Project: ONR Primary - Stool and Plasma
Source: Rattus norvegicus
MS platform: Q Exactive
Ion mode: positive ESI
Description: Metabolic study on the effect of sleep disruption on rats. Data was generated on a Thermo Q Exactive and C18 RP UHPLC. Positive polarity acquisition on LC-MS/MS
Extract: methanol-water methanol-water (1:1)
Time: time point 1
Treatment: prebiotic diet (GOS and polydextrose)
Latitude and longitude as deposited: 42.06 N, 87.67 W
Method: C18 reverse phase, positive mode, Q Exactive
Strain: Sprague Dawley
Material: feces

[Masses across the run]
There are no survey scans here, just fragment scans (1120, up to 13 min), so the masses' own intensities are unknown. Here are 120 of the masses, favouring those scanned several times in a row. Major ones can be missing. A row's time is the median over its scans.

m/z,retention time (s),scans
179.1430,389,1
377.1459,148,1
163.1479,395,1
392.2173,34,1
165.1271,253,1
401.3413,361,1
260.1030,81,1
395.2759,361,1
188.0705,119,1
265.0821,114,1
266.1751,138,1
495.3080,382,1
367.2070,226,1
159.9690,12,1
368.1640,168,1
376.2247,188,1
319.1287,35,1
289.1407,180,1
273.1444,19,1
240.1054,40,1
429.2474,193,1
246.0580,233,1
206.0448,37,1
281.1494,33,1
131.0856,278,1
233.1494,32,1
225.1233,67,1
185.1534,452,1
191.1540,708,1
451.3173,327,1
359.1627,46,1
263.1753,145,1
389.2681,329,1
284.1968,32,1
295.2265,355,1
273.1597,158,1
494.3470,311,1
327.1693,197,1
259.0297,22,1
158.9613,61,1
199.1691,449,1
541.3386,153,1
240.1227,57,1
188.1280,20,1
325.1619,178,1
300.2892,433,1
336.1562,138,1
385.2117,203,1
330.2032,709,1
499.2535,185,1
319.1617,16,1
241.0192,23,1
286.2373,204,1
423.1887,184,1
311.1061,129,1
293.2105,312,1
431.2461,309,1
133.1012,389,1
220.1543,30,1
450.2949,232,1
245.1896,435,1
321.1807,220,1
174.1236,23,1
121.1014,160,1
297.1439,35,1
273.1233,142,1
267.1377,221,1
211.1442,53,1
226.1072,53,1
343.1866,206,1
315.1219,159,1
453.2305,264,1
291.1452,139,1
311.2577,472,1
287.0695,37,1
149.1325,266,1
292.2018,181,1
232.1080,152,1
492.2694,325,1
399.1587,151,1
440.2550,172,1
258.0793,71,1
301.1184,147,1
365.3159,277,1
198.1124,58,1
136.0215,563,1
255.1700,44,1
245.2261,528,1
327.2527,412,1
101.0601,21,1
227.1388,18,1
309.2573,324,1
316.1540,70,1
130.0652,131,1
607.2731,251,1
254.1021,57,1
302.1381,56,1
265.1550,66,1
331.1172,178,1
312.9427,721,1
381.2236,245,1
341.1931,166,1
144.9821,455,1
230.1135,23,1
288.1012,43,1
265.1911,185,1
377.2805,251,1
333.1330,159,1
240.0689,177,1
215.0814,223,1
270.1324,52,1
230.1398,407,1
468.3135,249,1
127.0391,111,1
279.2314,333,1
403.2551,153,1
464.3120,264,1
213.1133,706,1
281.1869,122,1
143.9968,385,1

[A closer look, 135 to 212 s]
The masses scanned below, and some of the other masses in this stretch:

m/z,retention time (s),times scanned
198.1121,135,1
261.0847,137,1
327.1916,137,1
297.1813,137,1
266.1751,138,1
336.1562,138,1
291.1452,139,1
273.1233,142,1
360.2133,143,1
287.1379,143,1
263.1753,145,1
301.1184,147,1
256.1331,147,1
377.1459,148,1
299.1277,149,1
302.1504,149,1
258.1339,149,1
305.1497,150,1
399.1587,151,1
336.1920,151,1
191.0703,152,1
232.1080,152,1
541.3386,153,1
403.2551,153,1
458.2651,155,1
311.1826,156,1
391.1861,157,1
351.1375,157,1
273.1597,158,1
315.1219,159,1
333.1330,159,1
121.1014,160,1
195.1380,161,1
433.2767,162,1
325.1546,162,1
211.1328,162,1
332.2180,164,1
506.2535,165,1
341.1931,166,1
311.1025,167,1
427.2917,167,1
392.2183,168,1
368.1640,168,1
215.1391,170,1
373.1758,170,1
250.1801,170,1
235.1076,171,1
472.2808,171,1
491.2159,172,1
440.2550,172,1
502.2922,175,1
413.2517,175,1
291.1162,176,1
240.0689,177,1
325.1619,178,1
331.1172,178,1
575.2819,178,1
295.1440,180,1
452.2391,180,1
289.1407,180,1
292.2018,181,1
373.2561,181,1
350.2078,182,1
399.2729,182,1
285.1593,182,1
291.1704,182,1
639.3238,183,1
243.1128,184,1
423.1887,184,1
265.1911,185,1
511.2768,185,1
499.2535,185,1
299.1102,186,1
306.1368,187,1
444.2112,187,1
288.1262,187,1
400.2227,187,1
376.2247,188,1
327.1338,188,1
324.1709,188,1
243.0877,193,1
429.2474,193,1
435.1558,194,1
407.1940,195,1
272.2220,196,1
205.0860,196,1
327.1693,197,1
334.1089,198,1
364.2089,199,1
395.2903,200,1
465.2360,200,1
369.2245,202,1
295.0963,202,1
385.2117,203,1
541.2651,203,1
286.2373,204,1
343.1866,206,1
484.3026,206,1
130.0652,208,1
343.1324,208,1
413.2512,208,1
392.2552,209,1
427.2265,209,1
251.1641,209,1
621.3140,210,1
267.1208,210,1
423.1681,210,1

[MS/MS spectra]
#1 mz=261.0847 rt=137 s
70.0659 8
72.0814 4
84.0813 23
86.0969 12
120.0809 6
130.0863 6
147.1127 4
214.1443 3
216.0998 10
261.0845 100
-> Ion formula C11H14N2NaO4+; adduct and structure open. Another ion of the same compound would help confirm this. Confidence 0.92.
Fragment ions: 261.0845 C11H14N2NaO4+ (precursor) | 130.0863 C6H12NO2+ | 120.0809 C8H10N+ | 86.0969 C5H12N+ | 84.0813 C5H10N+ | 72.0814 C4H10N+ | 70.0659 C4H8N+

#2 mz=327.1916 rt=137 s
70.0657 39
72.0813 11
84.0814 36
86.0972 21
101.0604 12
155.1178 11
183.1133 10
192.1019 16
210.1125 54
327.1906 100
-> Best ion formula, uncertain: C16H27N2O5+. Confidence 0.74.
Fragment ions: 327.1906 C16H27N2O5+ (precursor) | 210.1125 C11H16NO3+ | 192.1019 C11H14NO2+ | 183.1133 C9H15N2O2+ | 155.1178 C8H15N2O+ | 101.0604 C5H9O2+ | 86.0972 C5H12N+ | 84.0814 C5H10N+ | 72.0813 C4H10N+ | 70.0657 C4H8N+

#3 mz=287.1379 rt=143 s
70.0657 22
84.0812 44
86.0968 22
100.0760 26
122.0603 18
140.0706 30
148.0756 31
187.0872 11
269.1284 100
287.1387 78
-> C16H19N2O3+ fits the precursor's mass; [M+H]+ of C16H18N2O3. Structure not assigned.
Fragment ions: 287.1387 C16H19N2O3+ (precursor) | 269.1284 C16H17N2O2+ (H2O lost) | 187.0872 C11H11N2O+ | 148.0756 C9H10NO+ | 140.0706 C7H10NO2+ | 122.0603 C7H8NO+ | 100.0760 C5H10NO+ | 86.0968 C5H12N+ | 84.0812 C5H10N+ | 70.0657 C4H8N+

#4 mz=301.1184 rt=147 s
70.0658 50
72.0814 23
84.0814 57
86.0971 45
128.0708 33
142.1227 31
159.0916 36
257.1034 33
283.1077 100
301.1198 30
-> Best ion formula, uncertain: C16H17N2O4+. Confidence 0.58.
Fragment ions: 301.1198 C16H17N2O4+ (precursor) | 283.1077 C16H15N2O3+ (H2O lost) | 159.0916 C10H11N2+ | 128.0708 C6H10NO2+ | 84.0814 C5H10N+ | 72.0814 C4H10N+ | 70.0658 C4H8N+

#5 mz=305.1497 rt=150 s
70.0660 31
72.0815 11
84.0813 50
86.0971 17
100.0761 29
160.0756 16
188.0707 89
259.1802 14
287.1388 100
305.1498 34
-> Level 4: C16H20N2O4 | [M+H]+.
Fragment ions: 305.1498 C16H21N2O4+ (precursor) | 287.1388 C16H19N2O3+ (H2O lost) | 188.0707 C11H10NO2+ | 160.0756 C10H10NO+ | 100.0761 C5H10NO+ | 86.0971 C5H12N+ | 84.0813 C5H10N+ | 72.0815 C4H10N+ | 70.0660 C4H8N+

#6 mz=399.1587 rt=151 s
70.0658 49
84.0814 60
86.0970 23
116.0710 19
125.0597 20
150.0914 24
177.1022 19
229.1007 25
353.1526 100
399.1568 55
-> Tentative formulas, best first: C18H27N2O6S+ 0.40. Fragments with one fitting formula: 150.0914 C9H12NO+, 125.0597 C7H9O2+, 116.0710 C5H10NO2+, 86.0970 C5H12N+, 84.0814 C5H10N+, 70.0658 C4H8N+. Often a marker: 86.0970 (leucine or isoleucine immonium), 84.0814 (lysine or pipecolate immonium), 70.0658 (proline immonium); isomers are possible.

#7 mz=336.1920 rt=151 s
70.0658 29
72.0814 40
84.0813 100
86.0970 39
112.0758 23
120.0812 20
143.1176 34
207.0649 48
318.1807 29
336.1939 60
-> Best ion formula, uncertain: C17H26N3O4+. Confidence 0.50.
Fragment ions: 336.1939 C17H26N3O4+ (precursor) | 318.1807 C17H24N3O3+ (H2O lost) | 207.0649 C11H11O4+ | 143.1176 C7H15N2O+ | 120.0812 C8H10N+ | 112.0758 C6H10NO+ | 86.0970 C5H12N+ | 84.0813 C5H10N+ | 72.0814 C4H10N+ | 70.0658 C4H8N+

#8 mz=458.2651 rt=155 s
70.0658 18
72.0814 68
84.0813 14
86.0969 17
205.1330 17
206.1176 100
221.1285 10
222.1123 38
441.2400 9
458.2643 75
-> Ion C25H36N3O5+, likely [M+H]+ of C25H35N3O5; structure open. Confidence 0.98. Likely class: Phenols.
Fragment ions: 458.2643 C25H36N3O5+ (precursor) | 441.2400 C25H33N2O5+ (NH3 lost) | 222.1123 C12H16NO3+ | 221.1285 C12H17N2O2+ | 206.1176 C12H16NO2+ | 205.1330 C12H17N2O+ | 86.0969 C5H12N+ | 84.0813 C5H10N+ | 72.0814 C4H10N+ | 70.0658 C4H8N+
Candidates for C25H35N3O5 [M+H]+, with the chance of each: NCCCCN(CCCNC(=O)CCc1ccc(O)cc1)C(=O)CCc1ccc(O)c(O)c1 (in silico) (0.10) | NCCCCN(CCCNC(=O)CCc1ccc(O)c(O)c1)C(=O)CCc1ccc(O)cc1 (in silico) (0.06) | other (0.84)

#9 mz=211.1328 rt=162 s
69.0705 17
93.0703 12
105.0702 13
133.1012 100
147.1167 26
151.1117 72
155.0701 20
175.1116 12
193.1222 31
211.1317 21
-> Level 2: Jasmonic acid | C12H18O3 | [M+H]+ | CCC=CCC1C(=O)CCC1CC(=O)O Stereochemistry is not determined.
Fragment ions: 211.1317 C12H19O3+ (precursor) | 193.1222 C12H17O2+ (H2O lost) | 175.1116 C12H15O+ (2 H2O lost) | 155.0701 C8H11O3+ (C4H8 lost) | 151.1117 C10H15O+ (C2H4O2 lost) | 147.1167 C11H15+ (CH2O2 + H2O lost) | 133.1012 C10H13+ (C2H6O3 lost) | 105.0702 C8H9+ | 93.0703 C7H9+ | 69.0705 C5H9+

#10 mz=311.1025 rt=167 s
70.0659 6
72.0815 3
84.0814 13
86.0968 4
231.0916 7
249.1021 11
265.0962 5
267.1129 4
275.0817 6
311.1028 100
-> C17H15N2O4+ fits the precursor's mass; [M+H]+ of C17H14N2O4. Structure not assigned.
Fragment ions: 311.1028 C17H15N2O4+ (precursor) | 275.0817 C17H11N2O2+ (2 H2O lost) | 267.1129 C16H15N2O2+ (CO2 lost) | 249.1021 C16H13N2O+ (CH2O3 lost) | 231.0916 C16H11N2+ (CH4O4 lost) | 70.0659 C4H8N+

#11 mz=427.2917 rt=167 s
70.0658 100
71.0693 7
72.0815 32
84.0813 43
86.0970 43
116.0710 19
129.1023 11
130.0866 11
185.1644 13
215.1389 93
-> Ion C21H39N4O5+, likely [M+H]+ of C21H38N4O5; structure open. Confidence 0.94. Likely class: Polypeptides.
Fragment ions: 215.1389 C10H19N2O3+ | 185.1644 C10H21N2O+ | 130.0866 C6H12NO2+ | 129.1023 C6H13N2O+ | 116.0710 C5H10NO2+ | 86.0970 C5H12N+ | 84.0813 C5H10N+ | 72.0815 C4H10N+ | 70.0658 C4H8N+
Candidates for C21H38N4O5 [M+H]+, with the chance of each: CC(C)CC(NC(=O)C(N)C(C)C)C(=O)N1CCCC1C(=O)NC(C(=O)O)C(C)C (0.15) | CCC(C)C(NC(=O)C(N)C(C)C)C(=O)N1CCCC1C(=O)NC(C(=O)O)C(C)C (in silico) (0.07) | other (0.78)

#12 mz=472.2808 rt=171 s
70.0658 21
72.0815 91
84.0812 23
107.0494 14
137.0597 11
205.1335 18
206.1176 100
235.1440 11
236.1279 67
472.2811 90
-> Ion C26H38N3O5+, likely [M+H]+ of C26H37N3O5; structure open. Confidence 0.94.
Fragment ions: 472.2811 C26H38N3O5+ (precursor) | 236.1279 C13H18NO3+ | 235.1440 C13H19N2O2+ | 206.1176 C12H16NO2+ | 205.1335 C12H17N2O+ | 137.0597 C8H9O2+ | 107.0494 C7H7O+ | 84.0812 C5H10N+ | 72.0815 C4H10N+ | 70.0658 C4H8N+
Candidates for C26H37N3O5 [M+H]+, with the chance of each: COc1cc(CCC(=O)NCCCN(CCCCN)C(=O)CCc2ccc(O)cc2)ccc1O (in silico) (0.12) | COc1cc(CCC(=O)N(CCCCN)CCCNC(=O)CCc2ccc(O)cc2)ccc1O (in silico) (0.05) | other (0.83)

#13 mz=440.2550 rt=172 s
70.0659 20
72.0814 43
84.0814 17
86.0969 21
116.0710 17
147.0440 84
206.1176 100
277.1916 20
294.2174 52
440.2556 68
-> Ion C25H34N3O4+, likely [M+H]+ of C25H33N3O4; structure open. Confidence 0.96.
Fragment ions: 440.2556 C25H34N3O4+ (precursor) | 294.2174 C16H28N3O2+ | 277.1916 C16H25N2O2+ | 206.1176 C12H16NO2+ | 147.0440 C9H7O2+ | 116.0710 C5H10NO2+ | 86.0969 C5H12N+ | 84.0814 C5H10N+ | 72.0814 C4H10N+ | 70.0659 C4H8N+
Candidates for C25H33N3O4 [M+H]+, with the chance of each: O=C(C=Cc1ccc(O)cc1)NCCCCNCCCNC(=O)CCc1ccc(O)cc1 (in silico) (0.10) | NCCCCN(CCCNC(=O)CCc1ccc(O)cc1)C(=O)C=Cc1ccc(O)cc1 (in silico) (0.08) | other (0.82)

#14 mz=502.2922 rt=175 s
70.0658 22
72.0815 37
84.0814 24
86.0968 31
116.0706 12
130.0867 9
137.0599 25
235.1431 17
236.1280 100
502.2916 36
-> Ion C27H40N3O6+, likely [M+H]+ of C27H39N3O6; structure open. Confidence 0.95.
Fragment ions: 502.2916 C27H40N3O6+ (precursor) | 236.1280 C13H18NO3+ | 137.0599 C8H9O2+ | 130.0867 C6H12NO2+ | 116.0706 C5H10NO2+ | 86.0968 C5H12N+ | 84.0814 C5H10N+ | 72.0815 C4H10N+ | 70.0658 C4H8N+
Candidates for C27H39N3O6 [M+H]+, with the chance of each: COc1cc(CCC(=O)NCCCCNCCCNC(=O)CCc2ccc(O)c(OC)c2)ccc1O (in silico) (0.07) | COc1cc(CCC(=O)NCCCN(CCCCN)C(=O)CCc2ccc(O)c(OC)c2)ccc1O (in silico) (0.03) | other (0.90)

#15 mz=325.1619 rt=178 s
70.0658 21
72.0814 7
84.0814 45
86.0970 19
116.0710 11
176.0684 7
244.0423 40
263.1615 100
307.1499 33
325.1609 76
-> Fragments with one fitting formula: 116.0710 C5H10NO2+, 86.0970 C5H12N+, 84.0814 C5H10N+, 72.0814 C4H10N+, 70.0658 C4H8N+. Often a marker: 86.0970 (leucine or isoleucine immonium), 84.0814 (lysine or pipecolate immonium), 70.0658 (proline immonium); isomers are possible.

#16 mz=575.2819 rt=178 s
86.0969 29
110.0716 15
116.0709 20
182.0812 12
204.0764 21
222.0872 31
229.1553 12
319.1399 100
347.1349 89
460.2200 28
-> Best ion formula, uncertain: C27H39N6O8+. This spectrum alone may not be enough to confirm it. Confidence 0.64.
Fragment ions: 460.2200 C22H30N5O6+ | 347.1349 C16H19N4O5+ | 229.1553 C11H21N2O3+ | 222.0872 C10H12N3O3+ | 204.0764 C10H10N3O2+ | 182.0812 C9H12NO3+ | 116.0709 C5H10NO2+ | 110.0716 C5H8N3+ | 86.0969 C5H12N+
Candidates for C27H38N6O8 [M+H]+, with the chance of each: O=C1CCC(C(=O)NCC(=O)N2CCCC2C(=O)N2CCCC2C(=O)N2CCCC2C(=O)N2CCCC2C(=O)O)N1 (in silico) (0.10) | other (0.90)

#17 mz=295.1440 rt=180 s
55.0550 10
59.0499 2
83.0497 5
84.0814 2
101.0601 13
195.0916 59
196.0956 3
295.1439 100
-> Tentatively 5-(2-phenylbenzimidazol-1-yl)pentanoic acid, O=C(O)CCCCn1c(-c2ccccc2)nc2ccccc21 (C18H18N2O2, [M+H]+). Confidence 0.62.
Fragment ions: 295.1439 C18H19N2O2+ (precursor) | 195.0916 C13H11N2+ | 101.0601 C5H9O2+ | 83.0497 C5H7O+ | 55.0550 C4H7+
Candidates for C18H18N2O2 [M+H]+, with the chance of each: 5-(2-phenylbenzimidazol-1-yl)pentanoic acid, O=C(O)CCCCn1c(-c2ccccc2)nc2ccccc21 (0.62) | 5-(acridin-9-ylamino)pentanoic acid, O=C(O)CCCCNc1c2ccccc2nc2ccccc12 (0.03) | other (0.35)

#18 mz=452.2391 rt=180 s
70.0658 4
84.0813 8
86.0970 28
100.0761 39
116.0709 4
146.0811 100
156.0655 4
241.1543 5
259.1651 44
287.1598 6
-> Ion C22H34N3O7+, likely [M+H]+ of C22H33N3O7; structure open. Confidence 0.90.
Fragment ions: 287.1598 C13H23N2O5+ | 259.1651 C12H23N2O4+ | 241.1543 C12H21N2O3+ | 156.0655 C7H10NO3+ | 146.0811 C6H12NO3+ | 116.0709 C5H10NO2+ | 100.0761 C5H10NO+ | 86.0970 C5H12N+ | 84.0813 C5H10N+ | 70.0658 C4H8N+

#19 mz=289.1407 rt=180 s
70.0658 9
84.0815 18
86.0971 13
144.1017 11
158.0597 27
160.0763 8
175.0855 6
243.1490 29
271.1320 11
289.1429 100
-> Level 4: C13H16N6O2 | [M+H]+.
Fragment ions: 289.1429 C13H17N6O2+ (precursor) | 175.0855 C8H9N5+• | 160.0763 C10H10NO+ | 158.0597 C10H8NO+ | 144.1017 C7H14NO2+ | 86.0971 C5H12N+ | 84.0815 C5H10N+ | 70.0658 C4H8N+

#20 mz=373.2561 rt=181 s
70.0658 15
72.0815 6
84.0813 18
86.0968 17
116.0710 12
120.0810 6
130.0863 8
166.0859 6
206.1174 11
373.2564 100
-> Best ion formula, uncertain: C16H33N6O4+. This spectrum alone may not be enough to confirm it. Confidence 0.65.
Fragment ions: 373.2564 C16H33N6O4+ (precursor) | 166.0859 C9H12NO2+ | 130.0863 C6H12NO2+ | 120.0810 C8H10N+ | 116.0710 C5H10NO2+ | 86.0968 C5H12N+ | 84.0813 C5H10N+ | 72.0815 C4H10N+ | 70.0658 C4H8N+
Candidates for C16H32N6O4 [M+H]+, with the chance of each: Arg-Val-Val, CC(C)C(NC(=O)C(NC(=O)C(N)CCCN=C(N)N)C(C)C)C(=O)O (0.32) | other (0.68)

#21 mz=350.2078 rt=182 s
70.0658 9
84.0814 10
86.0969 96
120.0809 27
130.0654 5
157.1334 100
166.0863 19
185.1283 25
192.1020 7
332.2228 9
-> Ion C18H28N3O4+, likely [M+H]+ of C18H27N3O4; structure open. Confidence 0.97.
Fragment ions: 192.1020 C11H14NO2+ | 185.1283 C9H17N2O2+ | 166.0863 C9H12NO2+ | 157.1334 C8H17N2O+ | 130.0654 C9H8N+ | 120.0809 C8H10N+ | 86.0969 C5H12N+ | 84.0814 C5H10N+ | 70.0658 C4H8N+
Candidates for C18H27N3O4 [M+H]+, with the chance of each: Ala-Ile-Phe, CCC(C)C(NC(=O)C(C)N)C(=O)NC(Cc1ccccc1)C(=O)O (0.08) | Leu-Ala-Phe, CC(C)CC(N)C(=O)NC(C)C(=O)NC(Cc1ccccc1)C(=O)O (0.05) | other (0.87)

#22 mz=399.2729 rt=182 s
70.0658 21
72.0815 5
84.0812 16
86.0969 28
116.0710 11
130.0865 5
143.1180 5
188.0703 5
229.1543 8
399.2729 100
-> Fragments with one fitting formula: 143.1180 C7H15N2O+, 130.0865 C6H12NO2+, 116.0710 C5H10NO2+, 86.0969 C5H12N+, 84.0812 C5H10N+, 72.0815 C4H10N+, 70.0658 C4H8N+. Often a marker: 86.0969 (leucine or isoleucine immonium), 84.0812 (lysine or pipecolate immonium), 70.0658 (proline immonium); isomers are possible.

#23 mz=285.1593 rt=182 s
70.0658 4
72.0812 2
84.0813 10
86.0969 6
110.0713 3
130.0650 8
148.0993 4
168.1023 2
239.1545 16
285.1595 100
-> Ion formula C17H21N2O2+; adduct and structure open. Confidence 0.99.
Fragment ions: 285.1595 C17H21N2O2+ (precursor) | 239.1545 C16H19N2+ (CH2O2 lost) | 168.1023 C9H14NO2+ | 148.0993 C9H12N2+• | 130.0650 C9H8N+ | 86.0969 C5H12N+ | 84.0813 C5H10N+ | 72.0812 C4H10N+ | 70.0658 C4H8N+
Candidates for C17H20N2O2 [M+H]+, with the chance of each: 3-phenyl-2-(3-pyridin-3-ylpropylamino)propanoic acid, O=C(O)C(Cc1ccccc1)NCCCc1cccnc1 (0.24) | other (0.76)

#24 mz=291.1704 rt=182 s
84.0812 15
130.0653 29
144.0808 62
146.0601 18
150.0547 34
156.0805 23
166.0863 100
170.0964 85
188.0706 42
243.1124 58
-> Tentative formulas, best first: C16H23N2O3+ 0.49. Fragments with one fitting formula: 170.0964 C12H12N+, 156.0805 C11H10N+, 144.0808 C10H10N+, 130.0653 C9H8N+, 84.0812 C5H10N+. Often a marker: 130.0653 (indole methylene); isomers are possible.

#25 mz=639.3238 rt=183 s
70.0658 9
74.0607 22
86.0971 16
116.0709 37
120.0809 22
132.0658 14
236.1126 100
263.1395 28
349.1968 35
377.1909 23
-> Ion C30H47N4O11+, likely [M+H]+ of C30H46N4O11; structure open. Confidence 0.90.
Fragment ions: 377.1909 C16H29N2O8+ | 263.1395 C14H19N2O3+ | 236.1126 C9H18NO6+ | 132.0658 C5H10NO3+ | 120.0809 C8H10N+ | 116.0709 C5H10NO2+ | 86.0971 C5H12N+ | 74.0607 C3H8NO+ | 70.0658 C4H8N+
Candidates for C30H46N4O11 [M+H]+, with the chance of each: CCC(C)C(NC(=O)C(NCC(=O)C(O)C(O)C(O)CO)C(C)O)C(=O)NC(Cc1ccccc1)C(=O)N1CCCC1C(=O)O (in silico) (0.12) | CC(C)CC(NC(=O)C(NCC(=O)C(O)C(O)C(O)CO)C(C)O)C(=O)NC(Cc1ccccc1)C(=O)N1CCCC1C(=O)O (in silico) (0.08) | other (0.80)

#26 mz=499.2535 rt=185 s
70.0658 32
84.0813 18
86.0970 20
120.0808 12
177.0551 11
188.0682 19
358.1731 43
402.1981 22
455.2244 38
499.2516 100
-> Ion C24H36N4NaO6+, likely [M+Na]+ of C24H36N4O6; structure open. Confidence 0.94.
Fragment ions: 499.2516 C24H36N4NaO6+ (precursor) | 358.1731 C17H25N3NaO4+ | 188.0682 C9H11NNaO2+ | 177.0551 C10H9O3+ | 120.0808 C8H10N+ | 86.0970 C5H12N+ | 84.0813 C5H10N+ | 70.0658 C4H8N+
Candidates for C24H36N4O6 [M+Na]+, with the chance of each: CCC(C)C(N)C(=O)NC(C(=O)NC(Cc1ccccc1)C(=O)N1CCCC1C(=O)O)C(C)O (in silico) (0.10) | CCC(C)C(NC(=O)C(N)C(C)O)C(=O)NC(Cc1ccccc1)C(=O)N1CCCC1C(=O)O (in silico) (0.04) | other (0.86)

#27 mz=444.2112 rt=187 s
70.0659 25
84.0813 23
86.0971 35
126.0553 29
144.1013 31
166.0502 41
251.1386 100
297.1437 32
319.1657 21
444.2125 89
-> Ion C23H30N3O6+, likely [M+H]+ of C23H29N3O6; structure open. Confidence 0.91.
Fragment ions: 444.2125 C23H30N3O6+ (precursor) | 319.1657 C17H23N2O4+ | 251.1386 C13H19N2O3+ | 166.0502 C8H8NO3+ | 144.1013 C7H14NO2+ | 126.0553 C6H8NO2+ | 86.0971 C5H12N+ | 84.0813 C5H10N+ | 70.0659 C4H8N+

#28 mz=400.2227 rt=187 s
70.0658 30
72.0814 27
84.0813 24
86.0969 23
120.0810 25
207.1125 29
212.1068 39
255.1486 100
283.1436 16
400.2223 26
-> Ion C22H30N3O4+; neutral C22H29N3O4, RDBE 10; structure open.
Fragment ions: 400.2223 C22H30N3O4+ (precursor) | 283.1436 C17H19N2O2+ | 255.1486 C16H19N2O+ | 212.1068 C14H14NO+ | 207.1125 C11H15N2O2+ | 120.0810 C8H10N+ | 86.0969 C5H12N+ | 84.0813 C5H10N+ | 72.0814 C4H10N+ | 70.0658 C4H8N+

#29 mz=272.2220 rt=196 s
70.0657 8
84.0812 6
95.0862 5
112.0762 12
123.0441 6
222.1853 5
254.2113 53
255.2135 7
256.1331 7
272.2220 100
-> Ion formula C15H30NO3+; adduct and structure open. Confidence 0.98.
Fragment ions: 272.2220 C15H30NO3+ (precursor) | 254.2113 C15H28NO2+ (H2O lost) | 222.1853 C14H24NO+ | 123.0441 C7H7O2+ | 112.0762 C6H10NO+ | 95.0862 C7H11+ | 84.0812 C5H10N+ | 70.0657 C4H8N+

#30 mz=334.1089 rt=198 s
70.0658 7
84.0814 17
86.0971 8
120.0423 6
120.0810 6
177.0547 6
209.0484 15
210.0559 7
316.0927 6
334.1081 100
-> Best ion formula, uncertain: C20H16NO4+. Confidence 0.68.
Fragment ions: 334.1081 C20H16NO4+ (precursor) | 210.0559 C13H8NO2+ | 209.0484 C13H7NO2+• | 177.0547 C10H9O3+ | 120.0810 C8H10N+ | 70.0658 C4H8N+

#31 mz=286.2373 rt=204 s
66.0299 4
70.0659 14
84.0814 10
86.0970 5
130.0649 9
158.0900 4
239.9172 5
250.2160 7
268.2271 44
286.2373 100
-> Ion formula C16H32NO3+; adduct and structure open. Confidence 1.00.
Fragment ions: 286.2373 C16H32NO3+ (precursor) | 268.2271 C16H30NO2+ (H2O lost) | 250.2160 C16H28NO+ (2 H2O lost) | 86.0970 C5H12N+ | 84.0814 C5H10N+ | 70.0659 C4H8N+
Candidates for C16H31NO3 [M+H]+, with the chance of each: 10-hydroxy-11-piperidin-1-ylundecanoic acid, O=C(O)CCCCCCCCC(O)CN1CCCCC1 (0.17) | CC1NC(CCCCCCCCCC(=O)O)CCC1O (in silico) (0.08) | other (0.75)

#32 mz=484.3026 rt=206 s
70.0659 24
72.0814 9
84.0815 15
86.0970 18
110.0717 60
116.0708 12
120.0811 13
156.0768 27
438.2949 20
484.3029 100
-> Ion C24H42N3O7+, likely [M+H]+ of C24H41N3O7; structure open. Confidence 0.76. Likely class: Carboxylic acids and derivatives. A better scan would help confirm this.
Fragment ions: 484.3029 C24H42N3O7+ (precursor) | 156.0768 C6H10N3O2+ | 120.0811 C8H10N+ | 116.0708 C5H10NO2+ | 110.0717 C5H8N3+ | 86.0970 C5H12N+ | 84.0815 C5H10N+ | 72.0814 C4H10N+ | 70.0659 C4H8N+

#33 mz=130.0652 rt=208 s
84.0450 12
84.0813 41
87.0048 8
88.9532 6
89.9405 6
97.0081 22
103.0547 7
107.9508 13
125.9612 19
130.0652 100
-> Best ion formula, uncertain: C9H8N+. May be an in-source fragment.

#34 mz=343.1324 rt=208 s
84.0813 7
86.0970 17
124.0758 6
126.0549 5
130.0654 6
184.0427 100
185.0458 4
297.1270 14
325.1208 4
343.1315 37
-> Best ion formula, uncertain: C15H23N2O5S+. Confidence 0.66.
Fragment ions: 343.1315 C15H23N2O5S+ (precursor) | 297.1270 C14H21N2O3S+ (CH2O2 lost) | 184.0427 C8H10NO2S+ | 130.0654 C9H8N+ | 126.0549 C6H8NO2+ | 124.0758 C7H10NO+ | 86.0970 C5H12N+ | 84.0813 C5H10N+

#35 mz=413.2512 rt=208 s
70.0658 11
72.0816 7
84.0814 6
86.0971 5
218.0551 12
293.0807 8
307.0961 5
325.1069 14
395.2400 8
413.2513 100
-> Fragments with one fitting formula: 86.0971 C5H12N+, 84.0814 C5H10N+, 72.0816 C4H10N+, 70.0658 C4H8N+. Often a marker: 86.0971 (leucine or isoleucine immonium), 84.0814 (lysine or pipecolate immonium), 70.0658 (proline immonium); isomers are possible.

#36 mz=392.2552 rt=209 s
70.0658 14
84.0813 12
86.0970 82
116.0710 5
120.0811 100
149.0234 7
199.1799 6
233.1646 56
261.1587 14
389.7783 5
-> Ion C21H34N3O4+, likely [M+H]+ of C21H33N3O4; structure open. Confidence 0.98.
Fragment ions: 233.1646 C14H21N2O+ | 199.1799 C11H23N2O+ | 149.0234 C8H5O3+ | 120.0811 C8H10N+ | 116.0710 C5H10NO2+ | 86.0970 C5H12N+ | 84.0813 C5H10N+ | 70.0658 C4H8N+
Candidates for C21H33N3O4 [M+H]+, with the chance of each: Ile-Phe-Ile, CCC(C)C(N)C(=O)NC(Cc1ccccc1)C(=O)NC(C(=O)O)C(C)CC (0.09) | Leu-Phe-Ile, CCC(C)C(NC(=O)C(Cc1ccccc1)NC(=O)C(N)CC(C)C)C(=O)O (0.07) | Leu-Phe-Leu, CC(C)CC(N)C(=O)NC(Cc1ccccc1)C(=O)NC(CC(C)C)C(=O)O (0.05) | Ile-Phe-Leu, CCC(C)C(N)C(=O)NC(Cc1ccccc1)C(=O)NC(CC(C)C)C(=O)O (0.03) | other (0.76)

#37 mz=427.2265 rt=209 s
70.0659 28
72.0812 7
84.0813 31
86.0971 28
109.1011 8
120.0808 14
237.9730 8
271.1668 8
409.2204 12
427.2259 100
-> Fragments with one fitting formula: 120.0808 C8H10N+, 109.1011 C8H13+, 86.0971 C5H12N+, 84.0813 C5H10N+, 72.0812 C4H10N+, 70.0659 C4H8N+. Often a marker: 120.0808 (phenylalanine immonium), 86.0971 (leucine or isoleucine immonium), 84.0813 (lysine or pipecolate immonium); isomers are possible.

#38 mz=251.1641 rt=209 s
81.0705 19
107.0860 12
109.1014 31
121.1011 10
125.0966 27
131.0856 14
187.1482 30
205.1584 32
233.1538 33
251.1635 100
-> Precursor loses H2O to 233.1538, CH2O2 to 205.1584, CH2O2 + H2O to 187.1482. Fragments with one fitting formula: 131.0856 C10H11+, 125.0966 C8H13O+, 121.1011 C9H13+, 109.1014 C8H13+, 107.0860 C8H11+, 81.0705 C6H9+.

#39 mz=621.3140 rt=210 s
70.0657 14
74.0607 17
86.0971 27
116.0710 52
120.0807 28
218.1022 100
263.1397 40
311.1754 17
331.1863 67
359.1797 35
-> Ion C30H45N4O10+, likely [M+H]+ of C30H44N4O10; structure open. Confidence 0.78.
Fragment ions: 331.1863 C15H27N2O6+ | 311.1754 C19H23N2O2+ | 263.1397 C14H19N2O3+ | 218.1022 C9H16NO5+ | 120.0807 C8H10N+ | 116.0710 C5H10NO2+ | 86.0971 C5H12N+ | 74.0607 C3H8NO+ | 70.0657 C4H8N+

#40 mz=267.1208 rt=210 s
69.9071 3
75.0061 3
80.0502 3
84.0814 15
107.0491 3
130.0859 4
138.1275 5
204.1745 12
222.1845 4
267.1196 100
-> Fragments with one fitting formula: 84.0814 C5H10N+, 80.0502 C5H6N+. Often a marker: 84.0814 (lysine or pipecolate immonium); isomers are possible.

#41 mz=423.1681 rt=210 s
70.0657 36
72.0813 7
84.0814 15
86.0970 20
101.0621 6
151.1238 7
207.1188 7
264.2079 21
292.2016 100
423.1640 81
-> Fragments with one fitting formula: 151.1238 C9H15N2+, 86.0970 C5H12N+, 84.0814 C5H10N+, 72.0813 C4H10N+, 70.0657 C4H8N+. Often a marker: 86.0970 (leucine or isoleucine immonium), 84.0814 (lysine or pipecolate immonium), 70.0657 (proline immonium); isomers are possible.

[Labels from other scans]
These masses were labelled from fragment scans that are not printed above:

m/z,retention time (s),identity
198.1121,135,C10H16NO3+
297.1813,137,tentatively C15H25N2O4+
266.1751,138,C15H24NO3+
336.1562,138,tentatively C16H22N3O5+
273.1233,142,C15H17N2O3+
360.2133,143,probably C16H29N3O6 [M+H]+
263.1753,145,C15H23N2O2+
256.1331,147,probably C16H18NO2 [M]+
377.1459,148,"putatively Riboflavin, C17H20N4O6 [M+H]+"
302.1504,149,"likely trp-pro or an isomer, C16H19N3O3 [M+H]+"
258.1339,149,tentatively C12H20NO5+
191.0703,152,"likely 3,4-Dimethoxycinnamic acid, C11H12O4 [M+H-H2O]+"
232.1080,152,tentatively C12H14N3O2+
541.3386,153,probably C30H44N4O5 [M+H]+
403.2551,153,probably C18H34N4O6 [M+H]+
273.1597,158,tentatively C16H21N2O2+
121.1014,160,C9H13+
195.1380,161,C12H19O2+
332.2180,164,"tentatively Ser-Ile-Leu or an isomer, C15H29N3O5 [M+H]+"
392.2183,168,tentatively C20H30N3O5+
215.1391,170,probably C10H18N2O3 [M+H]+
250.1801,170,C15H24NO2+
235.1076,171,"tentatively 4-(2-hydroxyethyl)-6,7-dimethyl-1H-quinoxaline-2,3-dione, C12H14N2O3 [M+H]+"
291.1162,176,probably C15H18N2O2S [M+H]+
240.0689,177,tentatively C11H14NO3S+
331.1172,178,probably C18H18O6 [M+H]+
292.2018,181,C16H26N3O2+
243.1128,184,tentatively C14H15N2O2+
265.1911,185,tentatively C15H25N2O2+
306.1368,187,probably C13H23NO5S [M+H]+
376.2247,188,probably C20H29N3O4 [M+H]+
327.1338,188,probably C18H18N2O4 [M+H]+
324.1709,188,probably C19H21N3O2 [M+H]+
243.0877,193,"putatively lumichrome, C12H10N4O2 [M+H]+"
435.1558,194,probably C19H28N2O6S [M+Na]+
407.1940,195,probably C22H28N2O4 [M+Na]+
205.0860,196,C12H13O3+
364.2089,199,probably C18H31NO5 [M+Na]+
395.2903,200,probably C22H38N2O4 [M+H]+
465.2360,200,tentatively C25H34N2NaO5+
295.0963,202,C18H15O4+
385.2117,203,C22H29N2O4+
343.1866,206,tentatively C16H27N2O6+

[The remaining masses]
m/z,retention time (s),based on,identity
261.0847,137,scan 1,probably C11H14N2NaO4+
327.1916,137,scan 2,tentatively C16H27N2O5+
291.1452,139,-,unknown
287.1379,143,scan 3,probably C16H18N2O3 [M+H]+
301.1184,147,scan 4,tentatively C16H17N2O4+
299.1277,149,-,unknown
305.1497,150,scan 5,probably C16H20N2O4 [M+H]+
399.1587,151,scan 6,unknown
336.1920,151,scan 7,tentatively C17H26N3O4+
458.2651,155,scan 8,probably C25H35N3O5 [M+H]+
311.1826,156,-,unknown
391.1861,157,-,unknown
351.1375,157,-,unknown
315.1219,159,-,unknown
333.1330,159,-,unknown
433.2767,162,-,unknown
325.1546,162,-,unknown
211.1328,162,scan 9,"putatively Jasmonic acid, C12H18O3 [M+H]+"
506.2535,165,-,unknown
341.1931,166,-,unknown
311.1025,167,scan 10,probably C17H14N2O4 [M+H]+
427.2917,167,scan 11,probably C21H38N4O5 [M+H]+
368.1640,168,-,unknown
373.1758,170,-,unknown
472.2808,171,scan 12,probably C26H37N3O5 [M+H]+
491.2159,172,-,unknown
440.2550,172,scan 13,probably C25H33N3O4 [M+H]+
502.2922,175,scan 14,probably C27H39N3O6 [M+H]+
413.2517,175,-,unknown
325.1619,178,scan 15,unknown
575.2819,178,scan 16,tentatively C27H39N6O8+
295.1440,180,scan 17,"tentatively 5-(2-phenylbenzimidazol-1-yl)pentanoic acid, C18H18N2O2 [M+H]+"
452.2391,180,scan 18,probably C22H33N3O7 [M+H]+
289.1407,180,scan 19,probably C13H16N6O2 [M+H]+
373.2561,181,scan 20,tentatively C16H33N6O4+
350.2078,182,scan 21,probably C18H27N3O4 [M+H]+
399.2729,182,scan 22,unknown
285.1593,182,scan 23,C17H21N2O2+
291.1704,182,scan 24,unknown
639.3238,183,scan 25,probably C30H46N4O11 [M+H]+
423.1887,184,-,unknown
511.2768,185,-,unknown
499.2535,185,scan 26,probably C24H36N4O6 [M+Na]+
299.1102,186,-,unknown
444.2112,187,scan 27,probably C23H29N3O6 [M+H]+
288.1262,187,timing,probably [M+H-H2O]+ of the molecule that gives 306.1368 (C13H23NO5S)
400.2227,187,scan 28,C22H30N3O4+
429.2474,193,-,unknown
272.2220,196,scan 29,C15H30NO3+
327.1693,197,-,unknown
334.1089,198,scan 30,tentatively C20H16NO4+
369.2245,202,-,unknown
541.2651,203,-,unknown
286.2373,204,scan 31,C16H32NO3+
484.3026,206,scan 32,probably C24H41N3O7 [M+H]+
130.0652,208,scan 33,tentatively C9H8N+
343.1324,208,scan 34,tentatively C15H23N2O5S+
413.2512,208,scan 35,unknown
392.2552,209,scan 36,probably C21H33N3O4 [M+H]+
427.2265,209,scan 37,unknown
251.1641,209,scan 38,unknown
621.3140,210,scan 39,probably C30H44N4O10 [M+H]+
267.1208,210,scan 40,unknown
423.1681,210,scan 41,unknown

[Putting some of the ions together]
- At 187 s, 2 masses probably come from one molecule, C13H23NO5S: 306.1368 [M+H]+ and 288.1262 [M+H-H2O]+.